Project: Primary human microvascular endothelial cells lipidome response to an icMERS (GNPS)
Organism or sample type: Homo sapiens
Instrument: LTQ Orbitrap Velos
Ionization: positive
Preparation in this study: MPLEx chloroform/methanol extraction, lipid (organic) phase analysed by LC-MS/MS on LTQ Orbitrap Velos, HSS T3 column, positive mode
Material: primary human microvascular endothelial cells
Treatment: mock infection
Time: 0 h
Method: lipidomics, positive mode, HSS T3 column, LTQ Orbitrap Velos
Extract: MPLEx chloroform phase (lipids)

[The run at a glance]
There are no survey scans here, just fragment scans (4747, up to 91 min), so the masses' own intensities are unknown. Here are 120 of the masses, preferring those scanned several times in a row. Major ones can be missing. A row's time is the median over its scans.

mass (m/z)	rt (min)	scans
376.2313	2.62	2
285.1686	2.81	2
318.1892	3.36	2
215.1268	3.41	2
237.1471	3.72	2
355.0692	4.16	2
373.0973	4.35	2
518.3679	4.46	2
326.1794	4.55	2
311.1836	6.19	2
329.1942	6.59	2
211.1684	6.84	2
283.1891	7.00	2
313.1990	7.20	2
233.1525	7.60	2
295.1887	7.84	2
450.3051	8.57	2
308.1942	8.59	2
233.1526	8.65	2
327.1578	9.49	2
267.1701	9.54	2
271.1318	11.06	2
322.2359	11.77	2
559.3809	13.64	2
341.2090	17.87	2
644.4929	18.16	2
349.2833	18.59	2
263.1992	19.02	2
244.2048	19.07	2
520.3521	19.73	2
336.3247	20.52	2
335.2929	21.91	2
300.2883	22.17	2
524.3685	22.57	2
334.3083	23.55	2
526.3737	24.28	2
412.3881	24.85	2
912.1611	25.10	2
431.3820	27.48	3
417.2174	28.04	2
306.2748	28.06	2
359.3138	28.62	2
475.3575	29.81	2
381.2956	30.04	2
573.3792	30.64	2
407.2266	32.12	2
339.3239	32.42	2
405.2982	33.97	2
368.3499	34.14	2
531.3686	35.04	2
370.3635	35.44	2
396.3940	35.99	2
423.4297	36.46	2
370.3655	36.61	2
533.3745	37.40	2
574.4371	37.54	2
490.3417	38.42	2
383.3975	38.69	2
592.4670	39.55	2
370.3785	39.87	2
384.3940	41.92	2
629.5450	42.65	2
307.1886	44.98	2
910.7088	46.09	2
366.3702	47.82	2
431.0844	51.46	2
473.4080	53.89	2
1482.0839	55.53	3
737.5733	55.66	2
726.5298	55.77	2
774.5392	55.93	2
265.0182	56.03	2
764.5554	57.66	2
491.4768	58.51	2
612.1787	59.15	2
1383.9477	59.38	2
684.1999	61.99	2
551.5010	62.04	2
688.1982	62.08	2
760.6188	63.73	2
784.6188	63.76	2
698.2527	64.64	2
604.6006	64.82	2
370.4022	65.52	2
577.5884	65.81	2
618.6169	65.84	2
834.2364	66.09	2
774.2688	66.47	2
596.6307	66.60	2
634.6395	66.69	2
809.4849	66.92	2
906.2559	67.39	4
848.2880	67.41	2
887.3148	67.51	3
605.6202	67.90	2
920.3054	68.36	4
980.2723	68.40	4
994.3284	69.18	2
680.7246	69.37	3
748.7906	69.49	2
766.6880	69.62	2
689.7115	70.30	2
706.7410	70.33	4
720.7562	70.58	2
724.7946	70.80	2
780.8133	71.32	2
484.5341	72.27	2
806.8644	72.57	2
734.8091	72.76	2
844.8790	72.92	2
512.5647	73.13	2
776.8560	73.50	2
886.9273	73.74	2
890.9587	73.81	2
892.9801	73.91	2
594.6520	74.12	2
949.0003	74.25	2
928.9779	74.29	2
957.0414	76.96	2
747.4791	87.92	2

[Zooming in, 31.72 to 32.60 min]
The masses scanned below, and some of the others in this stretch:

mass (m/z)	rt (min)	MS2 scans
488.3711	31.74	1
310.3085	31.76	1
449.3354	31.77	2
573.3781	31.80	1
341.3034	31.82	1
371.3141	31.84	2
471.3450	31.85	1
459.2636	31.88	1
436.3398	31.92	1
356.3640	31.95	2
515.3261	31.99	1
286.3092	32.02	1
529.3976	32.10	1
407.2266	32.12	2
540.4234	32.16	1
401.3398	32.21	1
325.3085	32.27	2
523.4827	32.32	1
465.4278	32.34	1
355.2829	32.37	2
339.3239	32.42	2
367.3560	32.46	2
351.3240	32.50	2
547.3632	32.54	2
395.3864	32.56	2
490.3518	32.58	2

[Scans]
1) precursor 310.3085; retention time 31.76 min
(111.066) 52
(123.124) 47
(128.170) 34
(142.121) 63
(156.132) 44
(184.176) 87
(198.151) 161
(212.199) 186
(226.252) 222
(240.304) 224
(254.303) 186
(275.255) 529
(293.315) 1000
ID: Ion formula probably C20H40NO+. A better scan would help confirm this. Some main peaks are unassigned, so the spectrum may be mixed.

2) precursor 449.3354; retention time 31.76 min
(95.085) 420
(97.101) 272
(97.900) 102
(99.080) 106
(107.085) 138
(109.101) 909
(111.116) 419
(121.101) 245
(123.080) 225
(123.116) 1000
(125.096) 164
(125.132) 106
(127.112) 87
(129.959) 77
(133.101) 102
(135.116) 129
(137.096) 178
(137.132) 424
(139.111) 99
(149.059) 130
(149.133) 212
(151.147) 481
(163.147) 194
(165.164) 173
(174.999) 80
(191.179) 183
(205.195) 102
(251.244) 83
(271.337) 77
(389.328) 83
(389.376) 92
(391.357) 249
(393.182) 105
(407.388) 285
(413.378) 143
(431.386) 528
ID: Low-mass fragments fit 165.164 C12H21+, 163.147 C12H19+, 151.147 C11H19+, 149.133 C11H17+, 137.132 C10H17+, 137.096 C9H13O+, 135.116 C10H15+, 133.101 C10H13+, 127.112 C8H15O+, 125.132 C9H17+, 125.096 C8H13O+, 123.116 C9H15+, 123.080 C8H11O+, 121.101 C9H13+, 111.116 C8H15+, 109.101 C8H13+, 107.085 C8H11+, 97.101 C7H13+, 95.085 C7H11+.

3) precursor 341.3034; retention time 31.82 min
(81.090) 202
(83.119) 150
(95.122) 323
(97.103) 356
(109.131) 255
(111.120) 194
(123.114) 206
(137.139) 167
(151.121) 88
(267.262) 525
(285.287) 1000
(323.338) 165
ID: Ion formula probably C21H41O3+. A better scan would help confirm this.

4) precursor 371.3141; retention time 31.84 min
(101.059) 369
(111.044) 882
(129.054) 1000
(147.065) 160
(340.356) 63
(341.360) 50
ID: Tentatively Di(2-ethylhexyl) adipate, CCCCC(CC)COC(=O)CCCCC(=O)OCC(CC)CCCC (C22H42O4, [M+H]+).
Peak assignments: 147.065 C6H11O4+ | 129.054 C6H9O3+ | 111.044 C6H7O2+ | 101.059 C5H9O2+
Chance of each structure for C22H42O4 [M+H]+: Di(2-ethylhexyl) adipate, CCCCC(CC)COC(=O)CCCCC(=O)OCC(CC)CCCC, p=0.56 | Dioctyl adipate, CCCCCCCCOC(=O)CCCCC(=O)OCCCCCCCC, p=0.07 | other, p=0.37

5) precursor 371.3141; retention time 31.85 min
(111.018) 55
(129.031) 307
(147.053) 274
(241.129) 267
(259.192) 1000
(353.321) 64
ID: The ion is C22H43O4+. A better scan would help confirm this.

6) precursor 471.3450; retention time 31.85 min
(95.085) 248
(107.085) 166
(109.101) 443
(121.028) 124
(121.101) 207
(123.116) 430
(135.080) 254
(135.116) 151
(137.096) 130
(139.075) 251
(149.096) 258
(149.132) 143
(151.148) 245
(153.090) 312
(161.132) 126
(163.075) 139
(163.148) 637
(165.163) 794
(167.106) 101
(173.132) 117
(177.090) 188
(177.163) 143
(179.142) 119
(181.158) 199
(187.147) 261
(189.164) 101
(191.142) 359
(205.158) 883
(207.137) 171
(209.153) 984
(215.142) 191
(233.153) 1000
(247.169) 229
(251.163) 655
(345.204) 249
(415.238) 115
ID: C30H47O4+; most likely C30H46O4 as [M+H]+. No structure assigned.
Peak assignments: 345.204 C21H29O4+ | 251.163 C15H23O3+ | 247.169 C16H23O2+ | 233.153 C15H21O2+ | 215.142 C15H19O+ | 209.153 C13H21O2+ | 207.137 C13H19O2+ | 205.158 C14H21O+ | 191.142 C13H19O+ | 189.164 C14H21+ | 187.147 C14H19+ | 181.158 C12H21O+ | 179.142 C12H19O+ | 177.163 C13H21+ | 177.090 C11H13O2+ | 173.132 C13H17+ | 167.106 C10H15O2+ | 165.163 C12H21+ | 163.148 C12H19+ | 163.075 C10H11O2+ | 161.132 C12H17+ | 153.090 C9H13O2+ | 151.148 C11H19+ | 149.132 C11H17+ | 149.096 C10H13O+ | 139.075 C8H11O2+ | 137.096 C9H13O+ | 135.116 C10H15+ | 135.080 C9H11O+ | 123.116 C9H15+ | 121.101 C9H13+ | 121.028 C7H5O2+ | 109.101 C8H13+ | 107.085 C8H11+ | 95.085 C7H11+

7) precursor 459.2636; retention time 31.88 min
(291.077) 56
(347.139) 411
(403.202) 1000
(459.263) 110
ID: Ion formula probably C27H40O4P+.
Peak assignments: 459.263 C27H40O4P+ (precursor) | 403.202 C23H32O4P+ (C4H8 lost) | 347.139 C19H24O4P+ | 291.077 C15H16O4P+

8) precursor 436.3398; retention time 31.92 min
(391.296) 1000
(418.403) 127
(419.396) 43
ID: Ion formula probably C26H46NO4+. Some main peaks are unassigned, so the spectrum may be mixed.

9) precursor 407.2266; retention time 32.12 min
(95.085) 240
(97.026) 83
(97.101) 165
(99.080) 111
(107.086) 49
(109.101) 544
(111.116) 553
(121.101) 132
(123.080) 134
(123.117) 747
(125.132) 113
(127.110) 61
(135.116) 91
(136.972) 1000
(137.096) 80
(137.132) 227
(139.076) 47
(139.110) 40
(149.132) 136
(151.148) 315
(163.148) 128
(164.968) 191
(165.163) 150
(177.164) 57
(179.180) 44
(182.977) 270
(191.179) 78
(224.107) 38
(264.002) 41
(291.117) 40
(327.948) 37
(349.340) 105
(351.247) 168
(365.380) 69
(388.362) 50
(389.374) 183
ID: C20H39O4S2+; most likely C20H38O4S2 as [M+H]+. No structure assigned.
Peak assignments: 191.179 C14H23+ | 182.977 C4H7O4S2+ | 177.164 C13H21+ | 165.163 C12H21+ | 164.968 C4H5O3S2+ | 163.148 C12H19+ | 151.148 C11H19+ | 149.132 C11H17+ | 139.076 C8H11O2+ | 137.132 C10H17+ | 137.096 C9H13O+ | 136.972 C3H5O2S2+ | 135.116 C10H15+ | 125.132 C9H17+ | 123.117 C9H15+ | 123.080 C8H11O+ | 121.101 C9H13+ | 111.116 C8H15+ | 109.101 C8H13+ | 107.086 C8H11+ | 99.080 C6H11O+ | 97.101 C7H13+ | 95.085 C7H11+

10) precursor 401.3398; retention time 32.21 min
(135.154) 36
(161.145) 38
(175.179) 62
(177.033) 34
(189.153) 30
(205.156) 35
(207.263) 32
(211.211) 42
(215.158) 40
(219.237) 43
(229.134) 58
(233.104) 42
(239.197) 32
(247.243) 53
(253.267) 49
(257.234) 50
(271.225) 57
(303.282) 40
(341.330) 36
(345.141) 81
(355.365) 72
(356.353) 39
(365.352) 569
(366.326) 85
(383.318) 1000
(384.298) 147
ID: The ion is C27H45O2+. A better scan would help confirm this. Some main peaks are unassigned, so the spectrum may be mixed.

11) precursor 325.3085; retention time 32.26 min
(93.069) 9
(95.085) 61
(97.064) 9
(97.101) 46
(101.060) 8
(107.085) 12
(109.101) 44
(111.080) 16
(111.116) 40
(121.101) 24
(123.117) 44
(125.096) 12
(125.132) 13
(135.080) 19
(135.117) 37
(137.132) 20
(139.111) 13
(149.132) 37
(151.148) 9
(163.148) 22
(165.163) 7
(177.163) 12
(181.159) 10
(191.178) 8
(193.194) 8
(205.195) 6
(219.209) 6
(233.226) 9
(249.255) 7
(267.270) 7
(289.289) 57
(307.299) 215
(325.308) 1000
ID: C21H41O2+; most likely C21H40O2 as [M+H]+. No structure assigned. Likely class: Fatty Acyls.
Peak assignments: 325.308 C21H41O2+ (precursor) | 307.299 C21H39O+ (H2O lost) | 289.289 C21H37+ (2 H2O lost) | 181.159 C12H21O+ | 177.163 C13H21+ | 163.148 C12H19+ | 151.148 C11H19+ | 149.132 C11H17+ | 139.111 C9H15O+ | 137.132 C10H17+ | 135.117 C10H15+ | 125.132 C9H17+ | 125.096 C8H13O+ | 123.117 C9H15+ | 121.101 C9H13+ | 111.116 C8H15+ | 111.080 C7H11O+ | 109.101 C8H13+ | 107.085 C8H11+ | 97.101 C7H13+ | 95.085 C7H11+ | 93.069 C7H9+

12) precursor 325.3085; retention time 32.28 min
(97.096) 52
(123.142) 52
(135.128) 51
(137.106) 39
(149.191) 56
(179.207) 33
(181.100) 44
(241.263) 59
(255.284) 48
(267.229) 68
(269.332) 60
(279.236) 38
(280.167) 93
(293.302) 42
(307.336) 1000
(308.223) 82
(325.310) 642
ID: The ion is C21H41O2+. A better scan would help confirm this.

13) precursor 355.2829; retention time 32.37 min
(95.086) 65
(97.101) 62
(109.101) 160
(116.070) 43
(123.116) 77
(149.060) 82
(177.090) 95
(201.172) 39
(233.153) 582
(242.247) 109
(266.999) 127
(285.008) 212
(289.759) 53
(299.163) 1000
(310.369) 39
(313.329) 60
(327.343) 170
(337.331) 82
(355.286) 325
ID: Ion formula probably C21H39O4+. The call may need more than this one scan.

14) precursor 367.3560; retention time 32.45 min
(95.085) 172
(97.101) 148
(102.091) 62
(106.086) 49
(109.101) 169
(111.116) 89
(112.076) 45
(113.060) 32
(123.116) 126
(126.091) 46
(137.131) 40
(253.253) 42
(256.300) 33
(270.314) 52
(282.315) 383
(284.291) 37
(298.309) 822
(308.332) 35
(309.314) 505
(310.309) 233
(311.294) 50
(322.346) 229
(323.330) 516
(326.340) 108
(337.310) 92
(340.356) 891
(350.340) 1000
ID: C24H47O2+; most likely C24H46O2 as [M+H]+. No structure assigned. Some main peaks are unassigned, so the spectrum may be mixed.

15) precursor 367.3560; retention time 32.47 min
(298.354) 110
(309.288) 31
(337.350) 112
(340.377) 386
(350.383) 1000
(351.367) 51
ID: Ion formula probably C24H47O2+. A better scan would help confirm this. Some main peaks are unassigned, so the spectrum may be mixed.

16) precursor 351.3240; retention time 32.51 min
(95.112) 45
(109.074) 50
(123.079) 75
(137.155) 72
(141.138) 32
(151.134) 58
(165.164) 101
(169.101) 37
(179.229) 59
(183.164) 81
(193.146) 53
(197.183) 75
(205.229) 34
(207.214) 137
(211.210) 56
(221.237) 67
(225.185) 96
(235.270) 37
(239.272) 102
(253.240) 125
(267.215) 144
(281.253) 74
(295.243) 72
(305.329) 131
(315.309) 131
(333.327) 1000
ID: The ion is C23H43O2+. A better scan would help confirm this. Some main peaks are unassigned, so the spectrum may be mixed.

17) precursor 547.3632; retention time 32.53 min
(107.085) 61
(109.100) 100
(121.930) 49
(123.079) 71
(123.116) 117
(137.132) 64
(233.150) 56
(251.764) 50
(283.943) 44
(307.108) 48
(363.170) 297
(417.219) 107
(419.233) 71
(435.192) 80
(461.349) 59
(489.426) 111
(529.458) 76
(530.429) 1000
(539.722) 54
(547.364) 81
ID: Low-mass fragments fit 137.132 C10H17+, 123.116 C9H15+, 109.100 C8H13+, 107.085 C8H11+.

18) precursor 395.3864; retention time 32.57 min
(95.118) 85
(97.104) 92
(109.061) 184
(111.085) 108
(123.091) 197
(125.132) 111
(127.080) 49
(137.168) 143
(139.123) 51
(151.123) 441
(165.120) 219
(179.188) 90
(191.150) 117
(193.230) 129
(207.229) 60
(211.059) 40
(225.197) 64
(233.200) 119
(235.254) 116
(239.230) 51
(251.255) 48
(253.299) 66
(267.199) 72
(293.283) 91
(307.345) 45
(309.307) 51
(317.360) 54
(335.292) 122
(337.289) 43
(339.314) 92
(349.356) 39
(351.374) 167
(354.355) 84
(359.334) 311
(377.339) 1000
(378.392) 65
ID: The ion is C26H51O2+. A better scan would help confirm this. Some main peaks are unassigned, so the spectrum may be mixed.

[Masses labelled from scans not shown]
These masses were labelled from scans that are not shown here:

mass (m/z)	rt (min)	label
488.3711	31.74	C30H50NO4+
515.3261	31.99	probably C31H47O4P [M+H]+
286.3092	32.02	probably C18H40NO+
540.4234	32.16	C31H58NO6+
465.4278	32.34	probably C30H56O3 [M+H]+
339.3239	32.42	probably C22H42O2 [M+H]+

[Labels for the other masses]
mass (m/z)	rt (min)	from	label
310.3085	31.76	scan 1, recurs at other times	tentatively C20H40NO+ (the spectrum may be mixed) (perhaps background, or a peak's tail)
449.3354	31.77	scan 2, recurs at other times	unknown (perhaps background, or a peak's tail)
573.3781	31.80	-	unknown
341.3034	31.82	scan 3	tentatively C21H41O3+
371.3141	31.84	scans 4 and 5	tentatively Di(2-ethylhexyl) adipate, C22H42O4 [M+H]+, usually a lab contaminant
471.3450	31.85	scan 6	probably C30H46O4 [M+H]+
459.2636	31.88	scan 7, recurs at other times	tentatively C27H40O4P+ (perhaps background, or a peak's tail)
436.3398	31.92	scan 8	tentatively C26H46NO4+ (the spectrum may be mixed)
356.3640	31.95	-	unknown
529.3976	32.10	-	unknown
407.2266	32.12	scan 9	probably C20H38O4S2 [M+H]+
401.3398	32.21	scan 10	probably C27H45O2+ (the spectrum may be mixed)
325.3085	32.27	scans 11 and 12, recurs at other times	probably C21H40O2 [M+H]+ (perhaps background, or a peak's tail)
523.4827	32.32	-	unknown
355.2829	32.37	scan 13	tentatively C21H39O4+
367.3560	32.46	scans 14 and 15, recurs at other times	probably C24H46O2 [M+H]+ (the spectrum may be mixed) (perhaps background, or a peak's tail)
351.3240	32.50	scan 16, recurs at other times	probably C23H43O2+ (the spectrum may be mixed) (perhaps background, or a peak's tail)
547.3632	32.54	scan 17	unknown
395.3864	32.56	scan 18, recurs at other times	probably C26H51O2+ (the spectrum may be mixed) (perhaps background, or a peak's tail)
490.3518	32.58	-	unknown